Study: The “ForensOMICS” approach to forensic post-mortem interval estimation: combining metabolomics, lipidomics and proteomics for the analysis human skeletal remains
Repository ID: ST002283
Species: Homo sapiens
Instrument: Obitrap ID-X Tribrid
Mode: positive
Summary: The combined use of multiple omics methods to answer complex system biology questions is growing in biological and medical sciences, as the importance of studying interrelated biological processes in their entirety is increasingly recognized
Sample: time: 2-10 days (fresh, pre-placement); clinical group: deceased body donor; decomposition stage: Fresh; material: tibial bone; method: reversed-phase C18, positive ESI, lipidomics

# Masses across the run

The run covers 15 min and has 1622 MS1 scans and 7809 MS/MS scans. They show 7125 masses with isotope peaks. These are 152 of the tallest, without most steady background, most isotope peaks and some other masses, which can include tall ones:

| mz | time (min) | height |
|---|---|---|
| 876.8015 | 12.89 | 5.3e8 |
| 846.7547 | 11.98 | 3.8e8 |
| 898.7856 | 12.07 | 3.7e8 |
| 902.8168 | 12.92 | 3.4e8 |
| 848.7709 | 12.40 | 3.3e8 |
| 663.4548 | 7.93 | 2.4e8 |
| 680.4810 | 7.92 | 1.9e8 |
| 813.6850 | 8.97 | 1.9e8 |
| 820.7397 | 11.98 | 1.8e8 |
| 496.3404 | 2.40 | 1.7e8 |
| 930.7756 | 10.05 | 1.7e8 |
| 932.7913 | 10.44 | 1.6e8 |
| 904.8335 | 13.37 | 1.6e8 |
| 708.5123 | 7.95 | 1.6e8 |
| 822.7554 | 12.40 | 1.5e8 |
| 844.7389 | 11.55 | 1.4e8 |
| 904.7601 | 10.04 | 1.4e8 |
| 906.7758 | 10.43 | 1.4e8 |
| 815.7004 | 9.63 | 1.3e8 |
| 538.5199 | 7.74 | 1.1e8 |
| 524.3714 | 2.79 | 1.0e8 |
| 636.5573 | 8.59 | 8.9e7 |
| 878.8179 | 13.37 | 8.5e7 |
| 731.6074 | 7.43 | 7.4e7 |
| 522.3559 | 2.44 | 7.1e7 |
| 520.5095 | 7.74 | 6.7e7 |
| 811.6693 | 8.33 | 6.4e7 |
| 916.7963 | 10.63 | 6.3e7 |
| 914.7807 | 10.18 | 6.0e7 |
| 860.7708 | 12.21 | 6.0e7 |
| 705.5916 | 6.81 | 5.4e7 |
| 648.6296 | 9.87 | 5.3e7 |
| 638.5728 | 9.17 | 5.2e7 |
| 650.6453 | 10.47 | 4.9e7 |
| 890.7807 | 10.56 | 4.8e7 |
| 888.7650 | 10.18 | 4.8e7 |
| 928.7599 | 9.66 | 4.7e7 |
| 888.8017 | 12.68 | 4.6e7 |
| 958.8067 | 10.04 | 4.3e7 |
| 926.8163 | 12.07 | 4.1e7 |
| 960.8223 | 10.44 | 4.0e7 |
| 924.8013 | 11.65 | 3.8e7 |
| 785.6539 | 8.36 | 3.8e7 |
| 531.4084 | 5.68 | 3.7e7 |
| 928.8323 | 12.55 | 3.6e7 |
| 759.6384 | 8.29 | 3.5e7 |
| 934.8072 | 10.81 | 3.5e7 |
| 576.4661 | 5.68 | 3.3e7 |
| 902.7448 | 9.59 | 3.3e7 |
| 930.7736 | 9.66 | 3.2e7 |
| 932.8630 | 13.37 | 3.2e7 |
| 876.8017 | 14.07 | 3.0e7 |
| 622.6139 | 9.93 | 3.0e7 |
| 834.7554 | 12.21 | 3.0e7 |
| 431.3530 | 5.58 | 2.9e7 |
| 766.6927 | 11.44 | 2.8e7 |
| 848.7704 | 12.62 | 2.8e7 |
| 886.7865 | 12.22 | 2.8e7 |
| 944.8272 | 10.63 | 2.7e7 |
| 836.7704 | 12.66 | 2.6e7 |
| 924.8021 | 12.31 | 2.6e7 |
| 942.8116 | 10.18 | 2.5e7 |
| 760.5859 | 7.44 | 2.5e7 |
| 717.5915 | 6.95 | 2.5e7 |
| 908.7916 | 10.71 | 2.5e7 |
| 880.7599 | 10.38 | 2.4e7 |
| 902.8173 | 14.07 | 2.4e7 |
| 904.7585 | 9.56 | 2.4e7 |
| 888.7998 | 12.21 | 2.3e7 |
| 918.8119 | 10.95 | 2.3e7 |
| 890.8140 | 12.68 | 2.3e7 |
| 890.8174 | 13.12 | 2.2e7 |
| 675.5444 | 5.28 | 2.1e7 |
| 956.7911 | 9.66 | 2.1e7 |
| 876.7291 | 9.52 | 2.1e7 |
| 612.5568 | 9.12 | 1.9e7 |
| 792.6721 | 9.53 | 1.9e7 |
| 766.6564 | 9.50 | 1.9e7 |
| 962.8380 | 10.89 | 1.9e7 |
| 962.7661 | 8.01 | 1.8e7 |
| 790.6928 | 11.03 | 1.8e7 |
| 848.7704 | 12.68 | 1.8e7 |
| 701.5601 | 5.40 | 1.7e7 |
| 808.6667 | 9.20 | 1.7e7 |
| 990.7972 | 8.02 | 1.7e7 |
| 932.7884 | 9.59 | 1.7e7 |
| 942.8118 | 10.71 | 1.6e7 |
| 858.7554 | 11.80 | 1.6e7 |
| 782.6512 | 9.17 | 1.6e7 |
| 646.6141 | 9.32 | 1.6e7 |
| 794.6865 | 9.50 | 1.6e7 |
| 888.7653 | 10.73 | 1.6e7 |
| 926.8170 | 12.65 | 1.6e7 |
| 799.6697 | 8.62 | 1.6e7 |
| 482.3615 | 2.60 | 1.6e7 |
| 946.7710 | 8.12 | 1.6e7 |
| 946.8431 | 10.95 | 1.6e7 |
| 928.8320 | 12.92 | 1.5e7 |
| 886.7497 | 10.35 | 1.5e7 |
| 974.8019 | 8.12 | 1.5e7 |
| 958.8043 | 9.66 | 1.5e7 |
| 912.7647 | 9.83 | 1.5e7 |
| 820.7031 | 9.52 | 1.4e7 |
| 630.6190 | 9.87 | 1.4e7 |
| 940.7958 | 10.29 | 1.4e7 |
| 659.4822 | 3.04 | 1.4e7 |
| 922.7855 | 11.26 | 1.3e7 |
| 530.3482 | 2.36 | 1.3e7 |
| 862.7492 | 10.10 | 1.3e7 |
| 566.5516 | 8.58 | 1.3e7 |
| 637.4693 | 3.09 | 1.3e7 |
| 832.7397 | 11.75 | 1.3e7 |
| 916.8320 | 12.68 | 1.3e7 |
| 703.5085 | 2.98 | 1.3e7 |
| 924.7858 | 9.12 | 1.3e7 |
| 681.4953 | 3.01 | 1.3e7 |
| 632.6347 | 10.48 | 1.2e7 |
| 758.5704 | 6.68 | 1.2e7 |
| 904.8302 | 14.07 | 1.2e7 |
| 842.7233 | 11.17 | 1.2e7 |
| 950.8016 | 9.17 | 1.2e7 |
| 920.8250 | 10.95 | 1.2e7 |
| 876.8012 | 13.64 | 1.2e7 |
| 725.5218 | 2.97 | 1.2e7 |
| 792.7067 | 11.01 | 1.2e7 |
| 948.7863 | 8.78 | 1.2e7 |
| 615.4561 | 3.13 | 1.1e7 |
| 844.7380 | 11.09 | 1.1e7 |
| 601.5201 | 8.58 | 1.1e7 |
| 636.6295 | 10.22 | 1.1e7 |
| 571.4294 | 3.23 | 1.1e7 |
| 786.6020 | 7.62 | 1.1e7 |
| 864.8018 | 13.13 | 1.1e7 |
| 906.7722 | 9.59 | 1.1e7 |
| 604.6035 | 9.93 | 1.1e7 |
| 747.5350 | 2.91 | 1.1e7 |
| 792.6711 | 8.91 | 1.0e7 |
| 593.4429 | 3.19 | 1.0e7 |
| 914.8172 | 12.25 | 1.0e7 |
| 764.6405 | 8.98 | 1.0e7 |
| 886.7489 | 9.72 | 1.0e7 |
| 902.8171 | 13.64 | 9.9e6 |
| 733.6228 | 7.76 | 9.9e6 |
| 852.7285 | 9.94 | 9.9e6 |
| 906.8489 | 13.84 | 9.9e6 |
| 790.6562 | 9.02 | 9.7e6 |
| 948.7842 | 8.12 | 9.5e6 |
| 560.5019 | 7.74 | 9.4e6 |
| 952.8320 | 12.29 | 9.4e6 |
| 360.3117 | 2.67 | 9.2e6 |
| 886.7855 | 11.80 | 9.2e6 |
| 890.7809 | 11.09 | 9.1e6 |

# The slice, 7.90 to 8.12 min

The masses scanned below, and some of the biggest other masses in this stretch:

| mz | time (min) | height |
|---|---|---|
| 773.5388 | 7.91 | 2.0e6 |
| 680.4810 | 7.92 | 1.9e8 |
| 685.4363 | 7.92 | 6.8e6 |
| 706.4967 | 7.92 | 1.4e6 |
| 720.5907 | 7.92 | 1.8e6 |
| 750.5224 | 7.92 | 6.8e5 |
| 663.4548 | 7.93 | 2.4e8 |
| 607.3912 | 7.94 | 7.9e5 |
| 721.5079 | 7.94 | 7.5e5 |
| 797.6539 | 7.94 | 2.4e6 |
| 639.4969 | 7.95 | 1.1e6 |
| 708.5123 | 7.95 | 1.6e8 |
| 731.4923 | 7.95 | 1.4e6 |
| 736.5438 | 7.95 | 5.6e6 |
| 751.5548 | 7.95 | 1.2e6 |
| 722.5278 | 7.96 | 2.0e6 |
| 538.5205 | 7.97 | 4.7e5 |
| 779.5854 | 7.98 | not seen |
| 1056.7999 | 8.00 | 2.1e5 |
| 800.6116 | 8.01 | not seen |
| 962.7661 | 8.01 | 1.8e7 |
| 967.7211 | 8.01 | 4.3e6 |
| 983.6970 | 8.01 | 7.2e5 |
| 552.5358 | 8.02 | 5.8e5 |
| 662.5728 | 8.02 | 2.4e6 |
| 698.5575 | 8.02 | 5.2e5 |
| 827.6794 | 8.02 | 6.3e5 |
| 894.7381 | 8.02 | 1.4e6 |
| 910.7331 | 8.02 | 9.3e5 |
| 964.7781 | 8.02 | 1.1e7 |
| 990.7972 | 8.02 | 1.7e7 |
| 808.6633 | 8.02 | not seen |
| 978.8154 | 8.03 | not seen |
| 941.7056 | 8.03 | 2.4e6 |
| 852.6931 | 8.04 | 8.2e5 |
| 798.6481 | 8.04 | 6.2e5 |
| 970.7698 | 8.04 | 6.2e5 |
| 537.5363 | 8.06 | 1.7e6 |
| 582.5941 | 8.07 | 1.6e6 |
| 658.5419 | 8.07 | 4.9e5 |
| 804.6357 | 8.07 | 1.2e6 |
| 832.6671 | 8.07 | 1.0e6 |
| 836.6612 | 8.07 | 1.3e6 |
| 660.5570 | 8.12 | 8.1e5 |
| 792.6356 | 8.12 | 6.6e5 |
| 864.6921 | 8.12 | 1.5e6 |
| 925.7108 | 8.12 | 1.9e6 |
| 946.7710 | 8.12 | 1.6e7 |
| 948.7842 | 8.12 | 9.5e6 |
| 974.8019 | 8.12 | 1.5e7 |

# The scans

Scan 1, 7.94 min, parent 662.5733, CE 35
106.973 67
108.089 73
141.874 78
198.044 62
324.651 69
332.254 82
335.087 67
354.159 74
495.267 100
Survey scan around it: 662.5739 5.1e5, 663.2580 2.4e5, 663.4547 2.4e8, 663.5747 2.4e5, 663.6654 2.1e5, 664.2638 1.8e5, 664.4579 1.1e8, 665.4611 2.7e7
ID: The ion is C41H76NO5+. This scan alone may not settle the call. Some main peaks are unassigned, so the spectrum may be mixed.

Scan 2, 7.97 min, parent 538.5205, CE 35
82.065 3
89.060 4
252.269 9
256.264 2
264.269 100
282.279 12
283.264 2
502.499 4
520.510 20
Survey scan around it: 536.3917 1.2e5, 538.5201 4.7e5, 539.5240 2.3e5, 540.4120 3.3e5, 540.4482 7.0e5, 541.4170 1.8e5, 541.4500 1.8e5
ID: Lipid: Cer 18:1;O2/16:0 (C34H67NO3, [M+H]+).
Annotated peaks:
m/z 520.510 C34H66NO2+ loss of H2O
m/z 502.499 C34H64NO+ loss of 2 H2O
m/z 282.279 C18H36NO+
m/z 264.269 C18H34N+
m/z 252.269 C17H34N+

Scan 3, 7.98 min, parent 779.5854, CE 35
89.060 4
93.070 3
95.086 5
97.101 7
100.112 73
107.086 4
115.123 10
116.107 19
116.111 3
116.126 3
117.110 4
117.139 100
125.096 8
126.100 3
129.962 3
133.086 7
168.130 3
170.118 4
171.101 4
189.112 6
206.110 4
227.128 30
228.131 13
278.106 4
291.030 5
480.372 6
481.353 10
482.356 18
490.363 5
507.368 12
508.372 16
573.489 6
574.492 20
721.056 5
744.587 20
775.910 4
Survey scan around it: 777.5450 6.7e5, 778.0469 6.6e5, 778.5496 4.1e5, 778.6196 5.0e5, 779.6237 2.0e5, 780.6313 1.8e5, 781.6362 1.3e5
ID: Fragments with one fitting formula: 133.086 C6H13O3+, 125.096 C8H13O+, 117.139 C6H17N2+, 116.107 C6H14NO+, 115.123 C6H15N2+, 100.112 C6H14N+, 97.101 C7H13+, 95.086 C7H11+. Formula: undetermined. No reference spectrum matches.

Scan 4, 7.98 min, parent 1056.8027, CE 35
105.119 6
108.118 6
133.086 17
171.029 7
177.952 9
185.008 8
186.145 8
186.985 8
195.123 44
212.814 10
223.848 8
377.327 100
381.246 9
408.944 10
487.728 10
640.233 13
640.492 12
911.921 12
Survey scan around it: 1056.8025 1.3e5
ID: Fragments with one fitting formula: 171.029 C7H7O5+, 133.086 C6H13O3+. Possible markers: 133.086 (polyethylene glycol unit). Formula: undetermined. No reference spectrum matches.

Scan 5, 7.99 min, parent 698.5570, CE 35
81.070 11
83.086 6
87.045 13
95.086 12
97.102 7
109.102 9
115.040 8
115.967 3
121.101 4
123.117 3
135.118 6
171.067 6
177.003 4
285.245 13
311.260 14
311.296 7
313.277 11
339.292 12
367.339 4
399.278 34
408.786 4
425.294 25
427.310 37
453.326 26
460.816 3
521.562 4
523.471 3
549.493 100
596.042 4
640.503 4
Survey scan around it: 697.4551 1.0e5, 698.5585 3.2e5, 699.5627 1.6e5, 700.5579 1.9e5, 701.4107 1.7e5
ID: Best ion formula, uncertain: C40H76NO8+.

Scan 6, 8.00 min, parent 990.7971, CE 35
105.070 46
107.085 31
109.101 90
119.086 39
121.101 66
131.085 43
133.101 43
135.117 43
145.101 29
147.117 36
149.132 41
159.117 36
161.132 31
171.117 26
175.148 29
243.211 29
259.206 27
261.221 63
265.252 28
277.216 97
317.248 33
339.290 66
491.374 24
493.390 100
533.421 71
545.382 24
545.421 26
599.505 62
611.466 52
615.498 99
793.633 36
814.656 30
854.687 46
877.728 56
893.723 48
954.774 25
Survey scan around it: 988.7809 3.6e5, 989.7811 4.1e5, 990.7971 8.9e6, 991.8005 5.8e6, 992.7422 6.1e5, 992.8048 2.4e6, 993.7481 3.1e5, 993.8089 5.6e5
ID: Losses from the precursor: 2 H2O to 954.774. Fragments with one fitting formula: 171.117 C13H15+, 161.132 C12H17+, 159.117 C12H15+, 149.132 C11H17+, 147.117 C11H15+, 145.101 C11H13+, 135.117 C10H15+, 133.101 C10H13+, 131.085 C10H11+, 121.101 C9H13+, 119.086 C9H11+, 109.101 C8H13+, 107.085 C8H11+, 105.070 C8H9+. Formula: undetermined. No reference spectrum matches.

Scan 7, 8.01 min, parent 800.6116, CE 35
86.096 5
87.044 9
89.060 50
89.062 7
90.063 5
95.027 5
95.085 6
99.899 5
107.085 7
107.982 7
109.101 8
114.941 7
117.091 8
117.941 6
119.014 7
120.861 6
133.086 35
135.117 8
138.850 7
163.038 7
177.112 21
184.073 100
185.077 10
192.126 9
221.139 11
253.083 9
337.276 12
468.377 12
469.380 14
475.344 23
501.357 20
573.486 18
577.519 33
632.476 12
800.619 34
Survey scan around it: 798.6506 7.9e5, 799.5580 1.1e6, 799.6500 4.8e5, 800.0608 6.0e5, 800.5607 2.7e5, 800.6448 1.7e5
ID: Fragments with one fitting formula: 135.117 C10H15+, 133.086 C6H13O3+, 117.091 C6H13O2+, 109.101 C8H13+, 107.085 C8H11+, 95.085 C7H11+, 89.060 C4H9O2+, 87.044 C4H7O2+. Possible markers: 133.086 (polyethylene glycol unit), 89.060 (polyethylene glycol unit). Formula: undetermined. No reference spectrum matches.

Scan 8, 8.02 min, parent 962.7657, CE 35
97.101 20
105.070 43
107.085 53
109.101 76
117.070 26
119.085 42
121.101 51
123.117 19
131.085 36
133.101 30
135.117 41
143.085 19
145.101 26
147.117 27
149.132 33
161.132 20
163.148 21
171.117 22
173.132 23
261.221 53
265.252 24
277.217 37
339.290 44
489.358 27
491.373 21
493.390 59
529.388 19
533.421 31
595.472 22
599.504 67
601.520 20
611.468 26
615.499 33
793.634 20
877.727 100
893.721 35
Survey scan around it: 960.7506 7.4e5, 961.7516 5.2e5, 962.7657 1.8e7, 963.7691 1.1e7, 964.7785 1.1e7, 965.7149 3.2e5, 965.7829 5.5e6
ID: Fragments with one fitting formula: 173.132 C13H17+, 171.117 C13H15+, 163.148 C12H19+, 161.132 C12H17+, 149.132 C11H17+, 147.117 C11H15+, 145.101 C11H13+, 143.085 C11H11+, 135.117 C10H15+, 133.101 C10H13+, 131.085 C10H11+, 123.117 C9H15+, 121.101 C9H13+, 119.085 C9H11+, 117.070 C9H9+, 109.101 C8H13+, 107.085 C8H11+, 105.070 C8H9+, 97.101 C7H13+. Formula: undetermined. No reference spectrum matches.

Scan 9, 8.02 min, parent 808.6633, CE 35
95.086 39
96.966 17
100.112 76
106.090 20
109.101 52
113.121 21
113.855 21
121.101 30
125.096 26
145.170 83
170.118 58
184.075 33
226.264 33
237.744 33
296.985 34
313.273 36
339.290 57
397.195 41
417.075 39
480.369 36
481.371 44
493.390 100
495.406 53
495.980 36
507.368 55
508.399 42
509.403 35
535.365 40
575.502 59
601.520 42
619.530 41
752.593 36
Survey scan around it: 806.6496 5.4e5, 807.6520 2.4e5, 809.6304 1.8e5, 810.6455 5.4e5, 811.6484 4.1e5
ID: Fragments with one fitting formula: 170.118 C9H16NO2+, 145.170 C8H21N2+, 125.096 C8H13O+, 121.101 C9H13+, 109.101 C8H13+, 100.112 C6H14N+, 95.086 C7H11+. Formula: undetermined. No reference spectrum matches.

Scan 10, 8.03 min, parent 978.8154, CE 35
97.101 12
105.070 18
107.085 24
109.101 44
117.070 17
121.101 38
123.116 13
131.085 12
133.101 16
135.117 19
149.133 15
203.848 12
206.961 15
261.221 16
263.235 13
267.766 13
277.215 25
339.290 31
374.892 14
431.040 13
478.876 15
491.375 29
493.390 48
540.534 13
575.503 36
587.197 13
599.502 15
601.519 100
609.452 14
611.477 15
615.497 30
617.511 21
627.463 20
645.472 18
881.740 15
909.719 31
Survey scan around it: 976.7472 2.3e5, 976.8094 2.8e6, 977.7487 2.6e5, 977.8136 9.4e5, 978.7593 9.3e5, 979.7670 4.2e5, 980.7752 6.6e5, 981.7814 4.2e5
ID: Fragments with one fitting formula: 149.133 C11H17+, 135.117 C10H15+, 133.101 C10H13+, 131.085 C10H11+, 123.116 C9H15+, 121.101 C9H13+, 117.070 C9H9+, 109.101 C8H13+, 107.085 C8H11+, 105.070 C8H9+, 97.101 C7H13+. Formula: undetermined. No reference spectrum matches.

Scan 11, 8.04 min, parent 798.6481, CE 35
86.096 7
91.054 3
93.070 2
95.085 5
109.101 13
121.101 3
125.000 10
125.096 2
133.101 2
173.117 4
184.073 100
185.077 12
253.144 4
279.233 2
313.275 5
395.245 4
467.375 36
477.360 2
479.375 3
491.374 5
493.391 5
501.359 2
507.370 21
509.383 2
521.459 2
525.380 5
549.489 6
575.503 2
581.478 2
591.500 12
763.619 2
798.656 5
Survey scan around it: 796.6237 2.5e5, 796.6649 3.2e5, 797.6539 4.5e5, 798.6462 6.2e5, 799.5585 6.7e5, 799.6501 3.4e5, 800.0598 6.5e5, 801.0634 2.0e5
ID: Fragments with one fitting formula: 109.101 C8H13+, 86.096 C5H12N+. Formula: undetermined. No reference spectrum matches.

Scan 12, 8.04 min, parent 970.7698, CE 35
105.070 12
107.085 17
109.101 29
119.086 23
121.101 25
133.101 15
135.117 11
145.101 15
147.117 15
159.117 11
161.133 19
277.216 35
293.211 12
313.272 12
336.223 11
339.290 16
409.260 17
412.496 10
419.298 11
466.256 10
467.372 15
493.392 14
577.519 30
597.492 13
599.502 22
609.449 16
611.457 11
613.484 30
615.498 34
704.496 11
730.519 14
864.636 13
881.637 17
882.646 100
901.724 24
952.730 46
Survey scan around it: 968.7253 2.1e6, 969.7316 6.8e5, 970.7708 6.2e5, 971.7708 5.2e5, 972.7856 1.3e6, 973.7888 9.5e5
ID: Fragments with one fitting formula: 161.133 C12H17+, 159.117 C12H15+, 147.117 C11H15+, 145.101 C11H13+, 135.117 C10H15+, 133.101 C10H13+, 121.101 C9H13+, 119.086 C9H11+, 109.101 C8H13+, 107.085 C8H11+, 105.070 C8H9+. Formula: undetermined. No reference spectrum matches.

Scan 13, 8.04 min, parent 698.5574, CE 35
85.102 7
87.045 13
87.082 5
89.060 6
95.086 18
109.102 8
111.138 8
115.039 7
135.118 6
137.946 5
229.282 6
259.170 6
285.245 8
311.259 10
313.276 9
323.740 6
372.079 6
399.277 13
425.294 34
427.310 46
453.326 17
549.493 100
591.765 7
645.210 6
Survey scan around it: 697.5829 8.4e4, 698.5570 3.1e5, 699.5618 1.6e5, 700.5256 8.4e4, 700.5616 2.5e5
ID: Best ion formula, uncertain: C40H76NO8+.

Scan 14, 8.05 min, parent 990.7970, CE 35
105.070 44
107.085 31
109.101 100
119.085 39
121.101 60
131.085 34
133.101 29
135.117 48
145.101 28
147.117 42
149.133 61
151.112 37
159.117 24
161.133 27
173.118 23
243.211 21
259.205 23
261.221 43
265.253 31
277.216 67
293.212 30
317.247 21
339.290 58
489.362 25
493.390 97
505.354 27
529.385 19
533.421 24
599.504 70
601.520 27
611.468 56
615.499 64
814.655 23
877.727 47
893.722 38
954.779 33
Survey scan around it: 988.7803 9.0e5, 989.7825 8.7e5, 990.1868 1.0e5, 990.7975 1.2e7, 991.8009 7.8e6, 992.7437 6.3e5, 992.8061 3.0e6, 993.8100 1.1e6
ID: Fragments with one fitting formula: 173.118 C9H17O3+, 161.133 C12H17+, 159.117 C12H15+, 151.112 C10H15O+, 149.133 C11H17+, 147.117 C11H15+, 145.101 C11H13+, 135.117 C10H15+, 133.101 C10H13+, 131.085 C10H11+, 121.101 C9H13+, 119.085 C9H11+, 109.101 C8H13+, 107.085 C8H11+, 105.070 C8H9+. Formula: undetermined. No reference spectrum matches.

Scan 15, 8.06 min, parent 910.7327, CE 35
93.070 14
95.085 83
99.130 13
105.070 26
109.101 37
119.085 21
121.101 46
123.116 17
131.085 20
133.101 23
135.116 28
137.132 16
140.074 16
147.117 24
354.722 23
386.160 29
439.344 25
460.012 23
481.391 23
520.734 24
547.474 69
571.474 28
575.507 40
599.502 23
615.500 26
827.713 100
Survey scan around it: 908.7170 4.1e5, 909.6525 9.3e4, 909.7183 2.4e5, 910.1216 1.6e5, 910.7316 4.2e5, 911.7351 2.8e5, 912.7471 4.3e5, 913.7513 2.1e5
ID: Fragments with one fitting formula: 147.117 C11H15+, 137.132 C10H17+, 135.116 C10H15+, 133.101 C10H13+, 131.085 C10H11+, 121.101 C9H13+, 119.085 C9H11+, 109.101 C8H13+, 105.070 C8H9+, 95.085 C7H11+, 93.070 C7H9+. Formula: undetermined. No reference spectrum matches.

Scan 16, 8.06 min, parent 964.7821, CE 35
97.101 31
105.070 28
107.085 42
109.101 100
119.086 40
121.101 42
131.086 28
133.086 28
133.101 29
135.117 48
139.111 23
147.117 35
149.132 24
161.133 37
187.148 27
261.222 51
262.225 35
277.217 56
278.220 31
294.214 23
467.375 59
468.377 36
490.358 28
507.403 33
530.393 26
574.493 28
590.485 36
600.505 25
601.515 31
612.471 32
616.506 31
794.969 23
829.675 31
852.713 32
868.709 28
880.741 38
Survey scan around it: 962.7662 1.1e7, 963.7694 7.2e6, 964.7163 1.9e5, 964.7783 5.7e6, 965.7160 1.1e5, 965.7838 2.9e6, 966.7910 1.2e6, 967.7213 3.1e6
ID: Best ion formula, uncertain: C57H106NO10+. Another ion of the same compound would help confirm this. Estimated probability 0.55.
Annotated peaks:
m/z 880.741 C56H98NO6+
m/z 829.675 C48H93O10+
m/z 616.506 C39H68O5+•
m/z 574.493 C37H66O4+•
m/z 507.403 C31H55O5+
m/z 490.358 C37H46+•
m/z 467.375 C31H49NO2+•
m/z 277.217 C18H29O2+
m/z 261.222 C18H29O+
m/z 187.148 C14H19+
m/z 161.133 C12H17+
m/z 149.132 C11H17+
m/z 147.117 C11H15+
m/z 139.111 C9H15O+
m/z 135.117 C10H15+
m/z 133.101 C10H13+
m/z 131.086 C10H11+
m/z 121.101 C9H13+
m/z 119.086 C9H11+
m/z 109.101 C8H13+
m/z 107.085 C8H11+
m/z 105.070 C8H9+
m/z 97.101 C7H13+

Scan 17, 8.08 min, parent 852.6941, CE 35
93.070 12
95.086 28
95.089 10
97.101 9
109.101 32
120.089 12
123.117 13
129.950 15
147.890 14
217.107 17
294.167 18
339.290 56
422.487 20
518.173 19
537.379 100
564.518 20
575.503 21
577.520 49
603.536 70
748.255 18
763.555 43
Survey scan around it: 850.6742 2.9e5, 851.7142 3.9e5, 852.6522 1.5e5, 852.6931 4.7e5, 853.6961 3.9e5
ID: Fragments with one fitting formula: 123.117 C9H15+, 109.101 C8H13+, 97.101 C7H13+, 95.086 C7H11+, 93.070 C7H9+. Formula: undetermined. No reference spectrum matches.

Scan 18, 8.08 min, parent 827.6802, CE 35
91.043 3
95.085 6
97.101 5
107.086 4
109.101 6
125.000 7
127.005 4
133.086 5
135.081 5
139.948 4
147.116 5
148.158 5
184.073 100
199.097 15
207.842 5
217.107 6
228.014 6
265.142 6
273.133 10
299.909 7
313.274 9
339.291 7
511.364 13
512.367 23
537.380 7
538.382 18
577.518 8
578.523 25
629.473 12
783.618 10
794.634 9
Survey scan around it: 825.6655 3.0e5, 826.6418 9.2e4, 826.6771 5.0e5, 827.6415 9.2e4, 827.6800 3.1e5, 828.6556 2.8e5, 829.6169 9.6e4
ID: Fragments with one fitting formula: 135.081 C9H11O+, 133.086 C6H13O3+, 109.101 C8H13+, 95.085 C7H11+. Formula: undetermined. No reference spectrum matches.

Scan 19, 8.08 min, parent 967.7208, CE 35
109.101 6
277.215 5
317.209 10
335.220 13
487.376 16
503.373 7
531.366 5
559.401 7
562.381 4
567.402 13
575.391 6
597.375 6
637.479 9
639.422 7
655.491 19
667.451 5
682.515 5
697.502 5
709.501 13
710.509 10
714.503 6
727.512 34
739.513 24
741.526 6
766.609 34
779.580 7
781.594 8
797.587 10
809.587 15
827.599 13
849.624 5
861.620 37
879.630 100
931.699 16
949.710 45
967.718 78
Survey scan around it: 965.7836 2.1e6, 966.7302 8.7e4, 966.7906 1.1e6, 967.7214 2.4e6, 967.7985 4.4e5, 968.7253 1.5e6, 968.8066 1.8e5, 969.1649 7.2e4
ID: Losses from the precursor: H2O to 949.710, 2 H2O to 931.699. Fragments with one fitting formula: 109.101 C8H13+. Formula: undetermined. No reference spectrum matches.

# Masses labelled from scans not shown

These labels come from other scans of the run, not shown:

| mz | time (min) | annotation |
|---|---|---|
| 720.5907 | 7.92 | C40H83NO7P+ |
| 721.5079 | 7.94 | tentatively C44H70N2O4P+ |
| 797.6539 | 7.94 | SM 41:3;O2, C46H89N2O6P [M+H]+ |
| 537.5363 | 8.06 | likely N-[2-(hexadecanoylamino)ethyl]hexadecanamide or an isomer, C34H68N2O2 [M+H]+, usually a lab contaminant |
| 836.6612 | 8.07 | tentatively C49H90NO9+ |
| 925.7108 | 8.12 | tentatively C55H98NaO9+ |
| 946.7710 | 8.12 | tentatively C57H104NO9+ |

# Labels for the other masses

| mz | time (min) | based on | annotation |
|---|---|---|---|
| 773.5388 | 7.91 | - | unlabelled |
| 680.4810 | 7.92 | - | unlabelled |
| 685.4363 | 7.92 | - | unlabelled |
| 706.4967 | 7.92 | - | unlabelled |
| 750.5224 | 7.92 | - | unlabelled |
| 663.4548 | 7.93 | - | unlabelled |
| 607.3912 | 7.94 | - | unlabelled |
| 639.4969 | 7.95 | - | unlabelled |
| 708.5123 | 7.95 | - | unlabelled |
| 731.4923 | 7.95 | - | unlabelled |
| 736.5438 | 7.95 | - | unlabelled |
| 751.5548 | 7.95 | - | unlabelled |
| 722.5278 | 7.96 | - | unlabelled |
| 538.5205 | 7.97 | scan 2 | Cer 18:1;O2/16:0, C34H67NO3 [M+H]+ |
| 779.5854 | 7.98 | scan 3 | unlabelled |
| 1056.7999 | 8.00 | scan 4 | unlabelled |
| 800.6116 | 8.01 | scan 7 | unlabelled |
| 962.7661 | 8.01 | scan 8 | unlabelled |
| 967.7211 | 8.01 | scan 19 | unlabelled |
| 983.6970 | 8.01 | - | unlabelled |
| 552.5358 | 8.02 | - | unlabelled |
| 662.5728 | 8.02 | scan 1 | probably C41H76NO5+ (the spectrum may be mixed) |
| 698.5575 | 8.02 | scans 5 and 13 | tentatively C40H76NO8+ |
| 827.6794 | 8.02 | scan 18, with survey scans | probably an isotope peak of 826.6761 |
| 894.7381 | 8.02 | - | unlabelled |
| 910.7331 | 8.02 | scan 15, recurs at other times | unlabelled (perhaps background, or a peak's tail) |
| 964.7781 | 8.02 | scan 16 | tentatively C57H106NO10+ |
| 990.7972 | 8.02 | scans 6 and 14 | unlabelled |
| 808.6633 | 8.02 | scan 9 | unlabelled |
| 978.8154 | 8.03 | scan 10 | unlabelled |
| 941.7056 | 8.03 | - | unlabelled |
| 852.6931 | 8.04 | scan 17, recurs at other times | unlabelled (perhaps background, or a peak's tail) |
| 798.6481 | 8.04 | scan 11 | unlabelled |
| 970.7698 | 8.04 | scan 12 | unlabelled |
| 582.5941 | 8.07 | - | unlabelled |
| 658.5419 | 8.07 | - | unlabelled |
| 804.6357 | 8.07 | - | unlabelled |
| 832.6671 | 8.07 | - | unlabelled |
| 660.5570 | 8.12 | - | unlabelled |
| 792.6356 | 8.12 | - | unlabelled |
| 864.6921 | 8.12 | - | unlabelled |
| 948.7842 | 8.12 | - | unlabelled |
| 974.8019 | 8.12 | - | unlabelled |